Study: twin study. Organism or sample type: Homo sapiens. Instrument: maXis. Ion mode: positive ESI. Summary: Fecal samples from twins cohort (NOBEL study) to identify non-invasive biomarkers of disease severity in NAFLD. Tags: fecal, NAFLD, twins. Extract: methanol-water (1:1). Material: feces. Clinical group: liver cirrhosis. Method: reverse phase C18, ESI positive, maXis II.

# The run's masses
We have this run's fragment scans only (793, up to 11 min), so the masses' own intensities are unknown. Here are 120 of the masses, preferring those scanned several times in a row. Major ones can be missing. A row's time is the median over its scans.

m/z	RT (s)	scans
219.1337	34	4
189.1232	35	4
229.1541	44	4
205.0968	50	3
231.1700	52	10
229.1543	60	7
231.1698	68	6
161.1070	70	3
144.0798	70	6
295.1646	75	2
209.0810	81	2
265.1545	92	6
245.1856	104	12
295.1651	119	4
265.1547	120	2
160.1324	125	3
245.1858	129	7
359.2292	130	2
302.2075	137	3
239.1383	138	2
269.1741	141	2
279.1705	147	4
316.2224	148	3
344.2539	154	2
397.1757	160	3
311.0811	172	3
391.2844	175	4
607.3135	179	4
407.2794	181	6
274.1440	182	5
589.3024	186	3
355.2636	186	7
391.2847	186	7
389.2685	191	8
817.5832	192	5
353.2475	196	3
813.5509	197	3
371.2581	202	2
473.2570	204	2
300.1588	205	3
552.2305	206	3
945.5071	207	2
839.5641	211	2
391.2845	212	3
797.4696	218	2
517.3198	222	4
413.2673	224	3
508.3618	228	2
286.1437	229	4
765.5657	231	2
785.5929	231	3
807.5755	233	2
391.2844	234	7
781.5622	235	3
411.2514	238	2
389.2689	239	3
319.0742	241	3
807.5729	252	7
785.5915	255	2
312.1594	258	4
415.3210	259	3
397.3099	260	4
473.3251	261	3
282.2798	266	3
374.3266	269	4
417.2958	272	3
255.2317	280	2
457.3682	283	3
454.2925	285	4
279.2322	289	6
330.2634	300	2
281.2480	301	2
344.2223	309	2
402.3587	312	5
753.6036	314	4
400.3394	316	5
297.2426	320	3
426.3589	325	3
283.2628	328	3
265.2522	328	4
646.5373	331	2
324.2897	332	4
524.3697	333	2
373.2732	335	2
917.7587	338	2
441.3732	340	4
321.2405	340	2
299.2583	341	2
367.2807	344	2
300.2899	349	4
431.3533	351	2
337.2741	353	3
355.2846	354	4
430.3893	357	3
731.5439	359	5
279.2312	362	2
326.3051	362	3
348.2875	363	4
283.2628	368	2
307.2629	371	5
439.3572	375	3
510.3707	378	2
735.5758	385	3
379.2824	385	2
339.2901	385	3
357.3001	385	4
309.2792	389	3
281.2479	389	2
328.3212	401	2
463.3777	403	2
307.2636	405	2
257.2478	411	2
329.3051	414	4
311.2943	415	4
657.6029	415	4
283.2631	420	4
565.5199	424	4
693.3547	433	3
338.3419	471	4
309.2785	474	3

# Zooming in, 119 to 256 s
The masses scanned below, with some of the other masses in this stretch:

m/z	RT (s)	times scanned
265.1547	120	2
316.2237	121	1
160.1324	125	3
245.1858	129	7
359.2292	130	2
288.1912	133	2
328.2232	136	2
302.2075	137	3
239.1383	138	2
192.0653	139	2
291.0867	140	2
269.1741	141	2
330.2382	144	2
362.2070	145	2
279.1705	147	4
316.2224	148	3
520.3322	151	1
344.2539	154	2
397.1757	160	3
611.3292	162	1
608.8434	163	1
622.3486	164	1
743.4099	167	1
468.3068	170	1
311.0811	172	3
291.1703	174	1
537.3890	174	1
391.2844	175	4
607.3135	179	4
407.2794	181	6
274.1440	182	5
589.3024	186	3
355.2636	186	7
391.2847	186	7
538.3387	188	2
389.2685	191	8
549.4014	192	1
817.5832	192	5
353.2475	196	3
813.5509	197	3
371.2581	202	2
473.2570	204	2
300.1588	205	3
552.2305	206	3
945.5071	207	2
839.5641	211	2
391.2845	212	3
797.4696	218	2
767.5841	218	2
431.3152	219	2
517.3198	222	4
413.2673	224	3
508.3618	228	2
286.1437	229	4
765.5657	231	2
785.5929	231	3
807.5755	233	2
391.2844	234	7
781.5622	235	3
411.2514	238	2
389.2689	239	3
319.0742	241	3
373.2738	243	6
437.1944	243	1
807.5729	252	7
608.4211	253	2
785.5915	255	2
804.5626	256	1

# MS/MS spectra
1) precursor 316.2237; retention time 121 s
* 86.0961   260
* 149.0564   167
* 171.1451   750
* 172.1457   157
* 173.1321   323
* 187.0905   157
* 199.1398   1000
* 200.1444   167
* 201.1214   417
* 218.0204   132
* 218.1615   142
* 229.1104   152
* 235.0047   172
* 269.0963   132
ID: Tentative composition C15H30N3O4+. This scan alone may not settle the call. Much of the strong signal is not assigned to this ion.

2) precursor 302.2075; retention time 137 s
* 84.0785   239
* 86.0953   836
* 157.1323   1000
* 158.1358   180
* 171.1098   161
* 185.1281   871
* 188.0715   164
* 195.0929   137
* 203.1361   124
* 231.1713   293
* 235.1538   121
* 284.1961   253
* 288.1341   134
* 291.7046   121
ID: Ion C14H28N3O4+, likely [M+H]+ of C14H27N3O4; structure open. Estimated probability 0.88.
Peaks:
  86.0953 C5H12N+
  157.1323 C8H17N2O+
  185.1281 C9H17N2O2+
  231.1713 C11H23N2O3+ loss of C3H5NO
  284.1961 C14H26N3O3+ loss of H2O
Ranked candidates for C14H27N3O4 [M+H]+:
  Ala-Ile-Val, CCC(C)C(NC(=O)C(C)N)C(=O)NC(C(=O)O)C(C)C: 0.26
  Ile-Ala-Val, CCC(C)C(N)C(=O)NC(C)C(=O)NC(C(=O)O)C(C)C: 0.09
  Leu-Ala-Val, CC(C)CC(N)C(=O)NC(C)C(=O)NC(C(=O)O)C(C)C: 0.09
  Ala-Leu-Val, CC(C)CC(NC(=O)C(C)N)C(=O)NC(C(=O)O)C(C)C: 0.07
  something else: 0.49

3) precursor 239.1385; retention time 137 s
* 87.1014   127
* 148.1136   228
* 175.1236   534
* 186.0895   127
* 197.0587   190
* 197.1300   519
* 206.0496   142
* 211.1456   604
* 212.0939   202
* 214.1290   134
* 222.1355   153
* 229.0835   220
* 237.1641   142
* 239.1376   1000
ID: Tentative composition C12H19N2O3+. This scan alone may not settle the call.

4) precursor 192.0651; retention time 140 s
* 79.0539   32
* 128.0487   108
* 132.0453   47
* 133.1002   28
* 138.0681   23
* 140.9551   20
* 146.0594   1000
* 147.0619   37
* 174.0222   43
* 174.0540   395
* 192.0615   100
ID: [M+H]+ of C10H9NO3, probably (2-oxo-2,3-dihydro-1H-indol-3-yl)acetic acid, O=C(O)CC1C(O)=Nc2ccccc21. Estimated probability 0.77. Likely class: Indoles and derivatives.
Peaks:
  128.0487 C9H6N+ loss of CH2O2 + H2O
  146.0594 C9H8NO+ loss of CH2O2
  174.0540 C10H8NO2+ loss of H2O
Ranked candidates for C10H9NO3 [M+H]+:
  (2-oxo-2,3-dihydro-1H-indol-3-yl)acetic acid, O=C(O)CC1C(O)=Nc2ccccc21: 0.77
  4-hydroxy-1,2-dihydroquinoline-2-carboxylic acid, O=C(O)C1C=C(O)c2ccccc2N1: 0.03
  something else: 0.20

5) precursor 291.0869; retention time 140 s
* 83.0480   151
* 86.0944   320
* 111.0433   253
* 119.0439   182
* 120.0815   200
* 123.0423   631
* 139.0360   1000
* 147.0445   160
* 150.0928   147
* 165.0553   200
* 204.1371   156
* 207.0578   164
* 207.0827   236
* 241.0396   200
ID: Low-mass fragments fit 120.0815 C8H10N+. Commonly read as 120.0815 (phenylalanine immonium), though other structures fit.

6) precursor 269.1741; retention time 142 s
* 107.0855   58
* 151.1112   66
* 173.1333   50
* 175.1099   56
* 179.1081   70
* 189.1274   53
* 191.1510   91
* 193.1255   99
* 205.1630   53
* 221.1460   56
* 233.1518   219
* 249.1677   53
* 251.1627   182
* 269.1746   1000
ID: Ion formula C15H25O4+; adduct and structure open.

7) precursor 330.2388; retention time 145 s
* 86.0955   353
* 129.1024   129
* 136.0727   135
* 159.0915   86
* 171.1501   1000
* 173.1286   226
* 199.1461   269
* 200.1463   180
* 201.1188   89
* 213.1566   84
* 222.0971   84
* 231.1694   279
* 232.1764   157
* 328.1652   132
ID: Ion C16H32N3O4+, likely [M+H]+ of C16H31N3O4; structure open.

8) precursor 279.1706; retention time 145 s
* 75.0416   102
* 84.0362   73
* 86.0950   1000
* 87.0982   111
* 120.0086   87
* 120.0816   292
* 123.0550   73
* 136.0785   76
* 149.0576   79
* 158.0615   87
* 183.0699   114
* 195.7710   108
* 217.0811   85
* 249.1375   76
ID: Ion C15H23N2O3+, likely [M+H]+ of C15H22N2O3; structure open.

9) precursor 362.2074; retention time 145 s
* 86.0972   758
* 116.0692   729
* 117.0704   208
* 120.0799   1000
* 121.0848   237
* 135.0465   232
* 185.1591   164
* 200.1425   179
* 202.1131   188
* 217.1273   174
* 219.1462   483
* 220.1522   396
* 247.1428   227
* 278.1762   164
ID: Tentative composition C19H28N3O4+.

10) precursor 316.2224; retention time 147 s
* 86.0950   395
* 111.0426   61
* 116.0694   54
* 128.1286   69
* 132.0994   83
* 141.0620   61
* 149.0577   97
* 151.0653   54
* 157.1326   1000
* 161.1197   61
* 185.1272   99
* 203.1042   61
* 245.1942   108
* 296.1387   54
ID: Ion C15H30N3O4+, likely [M+H]+ of C15H29N3O4; structure open. This scan alone may not settle the call. Estimated probability 0.71.
Peaks:
  116.0694 C5H10NO2+
  157.1326 C8H17N2O+
  185.1272 C9H17N2O2+
Ranked candidates for C15H29N3O4 [M+H]+:
  Ile-Ala-Ile, CCC(C)C(N)C(=O)NC(C)C(=O)NC(C(=O)O)C(C)CC: 0.08
  Ala-Ile-Ile, CCC(C)C(NC(=O)C(NC(=O)C(C)N)C(C)CC)C(=O)O: 0.05
  Ala-Leu-Leu, CC(C)CC(NC(=O)C(CC(C)C)NC(=O)C(C)N)C(=O)O: 0.05
  Ala-Leu-Ile, CCC(C)C(NC(=O)C(CC(C)C)NC(=O)C(C)N)C(=O)O: 0.04
  Leu-Ala-Leu, CC(C)CC(N)C(=O)NC(C)C(=O)NC(CC(C)C)C(=O)O: 0.04
  something else: 0.74

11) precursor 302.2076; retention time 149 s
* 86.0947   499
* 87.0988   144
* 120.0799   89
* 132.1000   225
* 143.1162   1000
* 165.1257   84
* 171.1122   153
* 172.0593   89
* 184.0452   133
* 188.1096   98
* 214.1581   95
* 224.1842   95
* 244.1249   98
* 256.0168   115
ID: Tentative composition C14H28N3O4+. Much of the strong signal is not assigned to this ion.

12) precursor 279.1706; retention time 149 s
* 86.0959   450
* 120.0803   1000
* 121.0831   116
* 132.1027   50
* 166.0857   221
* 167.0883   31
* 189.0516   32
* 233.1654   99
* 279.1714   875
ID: [M+H]+ of C15H22N2O3; a weak lead is H-Phe-Leu-OH, CC(C)CC(NC(=O)C(N)Cc1ccccc1)C(=O)O or something close to it. Estimated probability 0.55.
Peaks:
  86.0959 C5H12N+
  120.0803 C8H10N+
  166.0857 C9H12NO2+
  233.1654 C14H21N2O+ loss of CH2O2
  279.1714 precursor

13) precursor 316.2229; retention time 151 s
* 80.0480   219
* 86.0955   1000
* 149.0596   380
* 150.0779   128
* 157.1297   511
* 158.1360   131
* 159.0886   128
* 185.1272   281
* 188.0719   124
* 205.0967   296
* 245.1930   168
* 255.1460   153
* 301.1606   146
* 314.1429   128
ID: Ion C15H30N3O4+, likely [M+H]+ of C15H29N3O4; structure open. This scan alone may not settle the call. Estimated probability 0.72.
Peaks:
  86.0955 C5H12N+
  149.0596 C9H9O2+
  150.0779 C8H10N2O+•
  185.1272 C9H17N2O2+
  255.1460 C13H21NO4+•
Ranked candidates for C15H29N3O4 [M+H]+:
  Ile-Ala-Ile, CCC(C)C(N)C(=O)NC(C)C(=O)NC(C(=O)O)C(C)CC: 0.08
  Ala-Ile-Ile, CCC(C)C(NC(=O)C(NC(=O)C(C)N)C(C)CC)C(=O)O: 0.05
  Ala-Leu-Leu, CC(C)CC(NC(=O)C(CC(C)C)NC(=O)C(C)N)C(=O)O: 0.05
  Ala-Leu-Ile, CCC(C)C(NC(=O)C(CC(C)C)NC(=O)C(C)N)C(=O)O: 0.04
  Leu-Ala-Leu, CC(C)CC(N)C(=O)NC(C)C(=O)NC(CC(C)C)C(=O)O: 0.04
  something else: 0.74

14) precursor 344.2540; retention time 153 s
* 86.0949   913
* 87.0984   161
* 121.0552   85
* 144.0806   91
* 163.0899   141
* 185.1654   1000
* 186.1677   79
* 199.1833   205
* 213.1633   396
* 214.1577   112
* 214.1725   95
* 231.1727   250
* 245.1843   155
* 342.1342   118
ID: Ion C17H34N3O4+, likely [M+H]+ of C17H33N3O4; structure open. Estimated probability 0.77.
Peaks:
  144.0806 C10H10N+
  185.1654 C10H21N2O+
  213.1633 C16H21+
  214.1577 C15H20N+
  245.1843 C12H25N2O3+ loss of C5H9NO
Ranked candidates for C17H33N3O4 [M+H]+:
  Val-Ile-Ile, CCC(C)C(NC(=O)C(NC(=O)C(N)C(C)C)C(C)CC)C(=O)O: 0.20
  Val-Ile-Leu, CCC(C)C(NC(=O)C(N)C(C)C)C(=O)NC(CC(C)C)C(=O)O: 0.07
  Leu-Val-Ile, CCC(C)C(NC(=O)C(NC(=O)C(N)CC(C)C)C(C)C)C(=O)O: 0.07
  Ile-Val-Ile, CCC(C)C(N)C(=O)NC(C(=O)NC(C(=O)O)C(C)CC)C(C)C: 0.06
  Ile-Val-Leu, CCC(C)C(N)C(=O)NC(C(=O)NC(CC(C)C)C(=O)O)C(C)C: 0.05
  something else: 0.55

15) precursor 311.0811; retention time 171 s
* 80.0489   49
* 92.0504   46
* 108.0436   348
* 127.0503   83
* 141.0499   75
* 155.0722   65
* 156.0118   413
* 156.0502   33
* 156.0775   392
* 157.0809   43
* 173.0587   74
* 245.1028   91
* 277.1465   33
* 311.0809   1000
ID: [M+H]+ of C12H14N4O4S, probably Sulfadimethoxine, COc1cc(NS(=O)(=O)c2ccc(N)cc2)nc(OC)n1. Estimated probability 0.73. Likely class: Benzene and substituted derivatives.
Peaks:
  80.0489 C5H6N+
  108.0436 C6H6NO+
  127.0503 C5H7N2O2+
  155.0722 C11H9N+•
  156.0118 C6H6NO2S+ (*S(=O)(=O)c1ccc(N)cc1)
  245.1028 C12H13N4O2+ loss of H2O2S
  311.0809 precursor
Ranked candidates for C12H14N4O4S [M+H]+:
  Sulfadimethoxine, COc1cc(NS(=O)(=O)c2ccc(N)cc2)nc(OC)n1: 0.73
  sulphamoprine, COc1cc(OC)nc(NS(=O)(=O)c2ccc(N)cc2)n1: 0.09
  Sulfadoxine, COc1ncnc(NS(=O)(=O)c2ccc(N)cc2)c1OC: 0.05
  something else: 0.13

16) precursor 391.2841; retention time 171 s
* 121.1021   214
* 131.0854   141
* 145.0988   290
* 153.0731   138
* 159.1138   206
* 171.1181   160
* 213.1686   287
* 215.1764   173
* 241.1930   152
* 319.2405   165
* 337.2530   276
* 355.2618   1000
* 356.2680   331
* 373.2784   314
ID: Ion formula C24H39O4+; adduct and structure open.

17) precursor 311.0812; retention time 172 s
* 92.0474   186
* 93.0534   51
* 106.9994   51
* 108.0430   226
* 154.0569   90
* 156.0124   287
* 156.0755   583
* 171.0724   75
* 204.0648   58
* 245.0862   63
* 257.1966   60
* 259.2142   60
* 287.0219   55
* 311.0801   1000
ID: Tentatively Sulfadimethoxine, COc1cc(NS(=O)(=O)c2ccc(N)cc2)nc(OC)n1 (C12H14N4O4S, [M+H]+). Estimated probability 0.58. Likely class: Benzene and substituted derivatives.
Peaks:
  108.0430 C4H4N4+•
  156.0755 C6H10N3O2+
  204.0648 C11H10NO3+
  311.0801 precursor
Ranked candidates for C12H14N4O4S [M+H]+:
  Sulfadimethoxine, COc1cc(NS(=O)(=O)c2ccc(N)cc2)nc(OC)n1: 0.58
  Sulfadoxine, COc1ncnc(NS(=O)(=O)c2ccc(N)cc2)c1OC: 0.19
  sulphamoprine, COc1cc(OC)nc(NS(=O)(=O)c2ccc(N)cc2)n1: 0.06
  something else: 0.17

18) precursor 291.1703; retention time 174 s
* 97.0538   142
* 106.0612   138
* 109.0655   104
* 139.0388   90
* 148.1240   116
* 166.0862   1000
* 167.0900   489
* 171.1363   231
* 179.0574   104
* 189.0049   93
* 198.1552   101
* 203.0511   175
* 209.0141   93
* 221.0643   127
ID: Ion C16H23N2O3+, likely [M+H]+ of C16H22N2O3; structure open.

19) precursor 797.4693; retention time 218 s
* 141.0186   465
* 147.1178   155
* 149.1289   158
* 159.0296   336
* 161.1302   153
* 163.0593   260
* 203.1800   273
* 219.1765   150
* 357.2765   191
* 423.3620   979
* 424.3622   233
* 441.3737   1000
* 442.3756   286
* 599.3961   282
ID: [M+H]+ of C42H68O14; a weak lead is Soyasaponin III, CC1(C)CC(O)C2(C)CCC3(C)C(=CCC4C5(C)CCC(OC6OC(C(=O)O)C(O)C(O)C6OC6OC(CO)C(O)C(O)C6O)C(C)(CO)C5CCC43C)C2C1 or something close to it. Estimated probability 0.65.
Peaks:
  141.0186 C6H5O4+
  163.0593 C6H11O5+
  203.1800 C15H23+
  357.2765 C24H37O2+
  423.3620 C30H47O+
  441.3737 C30H49O2+

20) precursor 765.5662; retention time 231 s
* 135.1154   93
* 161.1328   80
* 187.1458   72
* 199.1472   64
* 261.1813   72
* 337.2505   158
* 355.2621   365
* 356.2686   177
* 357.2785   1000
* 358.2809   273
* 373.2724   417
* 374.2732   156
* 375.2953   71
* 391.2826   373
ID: Tentative composition C48H77O7+. Estimated probability 0.76.
Peaks:
  161.1328 C12H17+
  199.1472 C15H19+
  337.2505 C24H33O+
  355.2621 C24H35O2+
  356.2686 C24H36O2+•
  357.2785 C24H37O2+
  373.2724 C24H37O3+
  391.2826 C24H39O4+

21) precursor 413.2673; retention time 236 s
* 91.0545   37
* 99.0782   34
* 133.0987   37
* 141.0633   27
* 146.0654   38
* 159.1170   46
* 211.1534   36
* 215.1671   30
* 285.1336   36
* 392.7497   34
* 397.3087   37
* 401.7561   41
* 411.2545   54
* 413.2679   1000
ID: Tentative composition C24H38NaO4+. This scan alone may not settle the call.

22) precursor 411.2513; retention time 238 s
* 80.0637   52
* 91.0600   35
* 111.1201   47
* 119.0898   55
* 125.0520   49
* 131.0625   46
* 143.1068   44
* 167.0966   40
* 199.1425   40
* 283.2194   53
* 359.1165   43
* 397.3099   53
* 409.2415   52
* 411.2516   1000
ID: Tentative composition C24H36NaO4+. This scan alone may not settle the call.

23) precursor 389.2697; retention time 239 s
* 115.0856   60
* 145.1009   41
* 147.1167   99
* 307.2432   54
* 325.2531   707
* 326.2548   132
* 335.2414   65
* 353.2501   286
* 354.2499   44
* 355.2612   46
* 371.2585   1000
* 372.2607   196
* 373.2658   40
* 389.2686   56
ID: [M+H]+ of C24H36O4; a weak lead is 3,12-Diketocholanic acid, CC(CCC(=O)O)C1CCC2C3CCC4CC(=O)CCC4(C)C3CC(=O)C12C or something close to it. Estimated probability 0.51. Likely class: Steroids and steroid derivatives.
Peaks:
  145.1009 C11H13+
  147.1167 C11H15+
  307.2432 C23H31+
  325.2531 C23H33O+ loss of CH2O2 + H2O
  371.2585 C24H35O3+ loss of H2O
  389.2686 precursor
Ranked candidates for C24H36O4 [M+H]+:
  3,12-Diketocholanic acid, CC(CCC(=O)O)C1CCC2C3CCC4CC(=O)CCC4(C)C3CC(=O)C12C: 0.32
  7,12-Dioxo-5beta-cholan-24-oic acid, CC(CCC(=O)O)C1CCC2C3C(=O)CC4CCCCC4(C)C3CC(=O)C12C: 0.05
  something else: 0.63

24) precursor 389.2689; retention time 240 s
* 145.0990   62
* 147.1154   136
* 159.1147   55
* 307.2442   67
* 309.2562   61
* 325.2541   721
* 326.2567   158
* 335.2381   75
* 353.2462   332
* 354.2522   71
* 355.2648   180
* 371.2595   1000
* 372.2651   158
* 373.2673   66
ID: Ion formula C24H37O4+; adduct and structure open. This scan alone may not settle the call.

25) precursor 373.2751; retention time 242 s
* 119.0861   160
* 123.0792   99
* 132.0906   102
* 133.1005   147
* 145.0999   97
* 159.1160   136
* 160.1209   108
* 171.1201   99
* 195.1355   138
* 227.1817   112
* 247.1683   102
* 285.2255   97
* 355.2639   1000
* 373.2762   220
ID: Tentative composition C24H37O3+. Estimated probability 0.80.
Peaks:
  119.0861 C9H11+
  123.0792 C8H11O+
  133.1005 C10H13+
  145.0999 C11H13+
  159.1160 C12H15+
  247.1683 C16H23O2+
  355.2639 C24H35O2+ loss of H2O
  373.2762 precursor

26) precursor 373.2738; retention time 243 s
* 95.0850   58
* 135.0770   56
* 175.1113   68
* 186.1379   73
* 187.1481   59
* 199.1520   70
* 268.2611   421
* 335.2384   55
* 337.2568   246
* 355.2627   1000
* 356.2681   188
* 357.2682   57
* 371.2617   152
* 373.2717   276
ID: Ion C24H37O3+, likely [M+H]+ of C24H36O3; structure open.

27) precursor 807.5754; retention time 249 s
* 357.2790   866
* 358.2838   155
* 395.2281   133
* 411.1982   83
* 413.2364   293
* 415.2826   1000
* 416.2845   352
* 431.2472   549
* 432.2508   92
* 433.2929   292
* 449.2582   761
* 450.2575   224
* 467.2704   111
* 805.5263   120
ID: Ion formula C48H80NaO8+; adduct and structure open. This scan alone may not settle the call.

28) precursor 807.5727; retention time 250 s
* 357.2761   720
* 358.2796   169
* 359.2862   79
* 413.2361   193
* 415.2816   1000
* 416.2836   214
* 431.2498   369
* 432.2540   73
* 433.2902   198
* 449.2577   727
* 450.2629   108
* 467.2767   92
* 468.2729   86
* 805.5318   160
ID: Ion formula C48H80NaO8+; adduct and structure open. This scan alone may not settle the call.

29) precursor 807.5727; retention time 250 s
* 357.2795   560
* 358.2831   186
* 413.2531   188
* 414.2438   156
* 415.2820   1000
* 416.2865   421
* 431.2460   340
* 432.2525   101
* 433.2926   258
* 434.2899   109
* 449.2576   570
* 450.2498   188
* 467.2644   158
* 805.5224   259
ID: Ion formula C48H80NaO8+; adduct and structure open. This scan alone may not settle the call. Estimated probability 0.93.
Peaks:
  357.2795 C24H37O2+
  413.2531 C22H37O7+
  432.2525 C25H36O6+•
  467.2644 C25H39O8+

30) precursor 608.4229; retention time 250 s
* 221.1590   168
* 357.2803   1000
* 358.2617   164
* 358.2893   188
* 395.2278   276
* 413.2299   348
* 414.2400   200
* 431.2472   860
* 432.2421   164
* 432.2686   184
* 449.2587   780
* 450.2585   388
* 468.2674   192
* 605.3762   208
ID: Not annotated.

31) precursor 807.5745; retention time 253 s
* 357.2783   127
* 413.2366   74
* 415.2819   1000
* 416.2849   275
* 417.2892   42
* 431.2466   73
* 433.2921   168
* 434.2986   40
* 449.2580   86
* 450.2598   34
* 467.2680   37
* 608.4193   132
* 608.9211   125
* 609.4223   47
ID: Ion formula C48H80NaO8+; adduct and structure open. This scan alone may not settle the call. Estimated probability 0.95.
Peaks:
  357.2783 C24H37O2+

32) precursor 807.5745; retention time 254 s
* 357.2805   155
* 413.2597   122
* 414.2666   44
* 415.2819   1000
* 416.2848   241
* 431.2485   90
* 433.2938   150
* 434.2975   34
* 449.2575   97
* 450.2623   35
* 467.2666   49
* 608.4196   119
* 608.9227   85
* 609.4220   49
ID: Ion formula C48H80NaO8+; adduct and structure open. This scan alone may not settle the call. Estimated probability 0.95.

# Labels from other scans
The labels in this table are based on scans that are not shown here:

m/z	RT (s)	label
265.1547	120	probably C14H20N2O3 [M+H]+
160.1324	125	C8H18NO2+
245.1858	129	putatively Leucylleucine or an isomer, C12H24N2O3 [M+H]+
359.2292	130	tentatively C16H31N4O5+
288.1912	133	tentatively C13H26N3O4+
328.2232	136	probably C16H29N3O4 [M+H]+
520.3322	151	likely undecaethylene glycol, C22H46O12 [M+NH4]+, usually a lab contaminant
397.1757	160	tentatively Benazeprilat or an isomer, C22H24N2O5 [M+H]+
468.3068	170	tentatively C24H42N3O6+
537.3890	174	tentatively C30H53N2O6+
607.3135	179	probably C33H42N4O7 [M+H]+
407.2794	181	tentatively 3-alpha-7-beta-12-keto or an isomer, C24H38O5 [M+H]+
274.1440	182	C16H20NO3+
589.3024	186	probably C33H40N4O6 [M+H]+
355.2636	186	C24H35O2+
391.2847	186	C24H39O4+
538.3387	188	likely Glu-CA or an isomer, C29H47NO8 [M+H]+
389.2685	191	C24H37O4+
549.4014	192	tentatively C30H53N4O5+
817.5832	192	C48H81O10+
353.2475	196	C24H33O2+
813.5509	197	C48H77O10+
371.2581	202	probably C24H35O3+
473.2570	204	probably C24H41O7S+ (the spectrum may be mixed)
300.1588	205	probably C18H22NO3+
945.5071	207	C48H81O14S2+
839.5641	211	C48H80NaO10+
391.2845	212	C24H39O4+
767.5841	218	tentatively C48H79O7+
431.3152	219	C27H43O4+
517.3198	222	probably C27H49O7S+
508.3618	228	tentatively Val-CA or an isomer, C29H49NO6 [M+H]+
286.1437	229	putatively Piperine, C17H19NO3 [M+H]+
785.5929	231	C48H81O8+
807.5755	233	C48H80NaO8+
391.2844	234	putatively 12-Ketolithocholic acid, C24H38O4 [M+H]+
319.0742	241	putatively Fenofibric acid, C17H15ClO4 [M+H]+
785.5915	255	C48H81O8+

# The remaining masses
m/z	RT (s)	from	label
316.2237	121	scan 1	tentatively C15H30N3O4+ (the spectrum may be mixed)
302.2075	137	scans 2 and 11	probably C14H27N3O4 [M+H]+
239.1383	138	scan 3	tentatively C12H19N2O3+
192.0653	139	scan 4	likely (2-oxo-2,3-dihydro-1H-indol-3-yl)acetic acid, C10H9NO3 [M+H]+
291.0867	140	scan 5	no label
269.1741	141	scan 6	probably C15H25O4+
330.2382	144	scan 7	probably C16H31N3O4 [M+H]+
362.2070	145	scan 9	tentatively C19H28N3O4+
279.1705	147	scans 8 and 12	tentatively H-Phe-Leu-OH or an isomer, C15H22N2O3 [M+H]+
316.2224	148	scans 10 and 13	probably C15H29N3O4 [M+H]+
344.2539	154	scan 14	probably C17H33N3O4 [M+H]+
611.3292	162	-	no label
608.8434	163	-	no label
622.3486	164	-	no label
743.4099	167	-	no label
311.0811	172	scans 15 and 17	likely Sulfadimethoxine, C12H14N4O4S [M+H]+, often an added standard
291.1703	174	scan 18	probably C16H22N2O3 [M+H]+
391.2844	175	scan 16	probably C24H39O4+
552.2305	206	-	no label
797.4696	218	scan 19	tentatively Soyasaponin III or an isomer, C42H68O14 [M+H]+
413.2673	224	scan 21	tentatively C24H38NaO4+
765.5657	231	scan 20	tentatively C48H77O7+
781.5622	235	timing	probably [2M+H]+ of the molecule that gives 391.2844 (putatively 12-Ketolithocholic acid)
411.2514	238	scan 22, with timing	probably [M+Na]+ of the molecule that gives 389.2689 (tentatively 3,12-Diketocholanic acid or an isomer)
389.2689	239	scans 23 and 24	tentatively 3,12-Diketocholanic acid or an isomer, C24H36O4 [M+H]+
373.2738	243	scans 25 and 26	probably C24H36O3 [M+H]+
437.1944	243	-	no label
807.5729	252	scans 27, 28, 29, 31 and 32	probably C48H80NaO8+
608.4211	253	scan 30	no label
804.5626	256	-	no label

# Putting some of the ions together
- At 234 s, 2 masses probably come from one molecule, putatively 12-Ketolithocholic acid (C24H38O4): 391.2844 [M+H]+ and 781.5622 [2M+H]+.
- At 239 s, 2 masses probably come from one molecule, tentatively 3,12-Diketocholanic acid or an isomer (C24H36O4): 389.2689 [M+H]+ and 411.2514 [M+Na]+.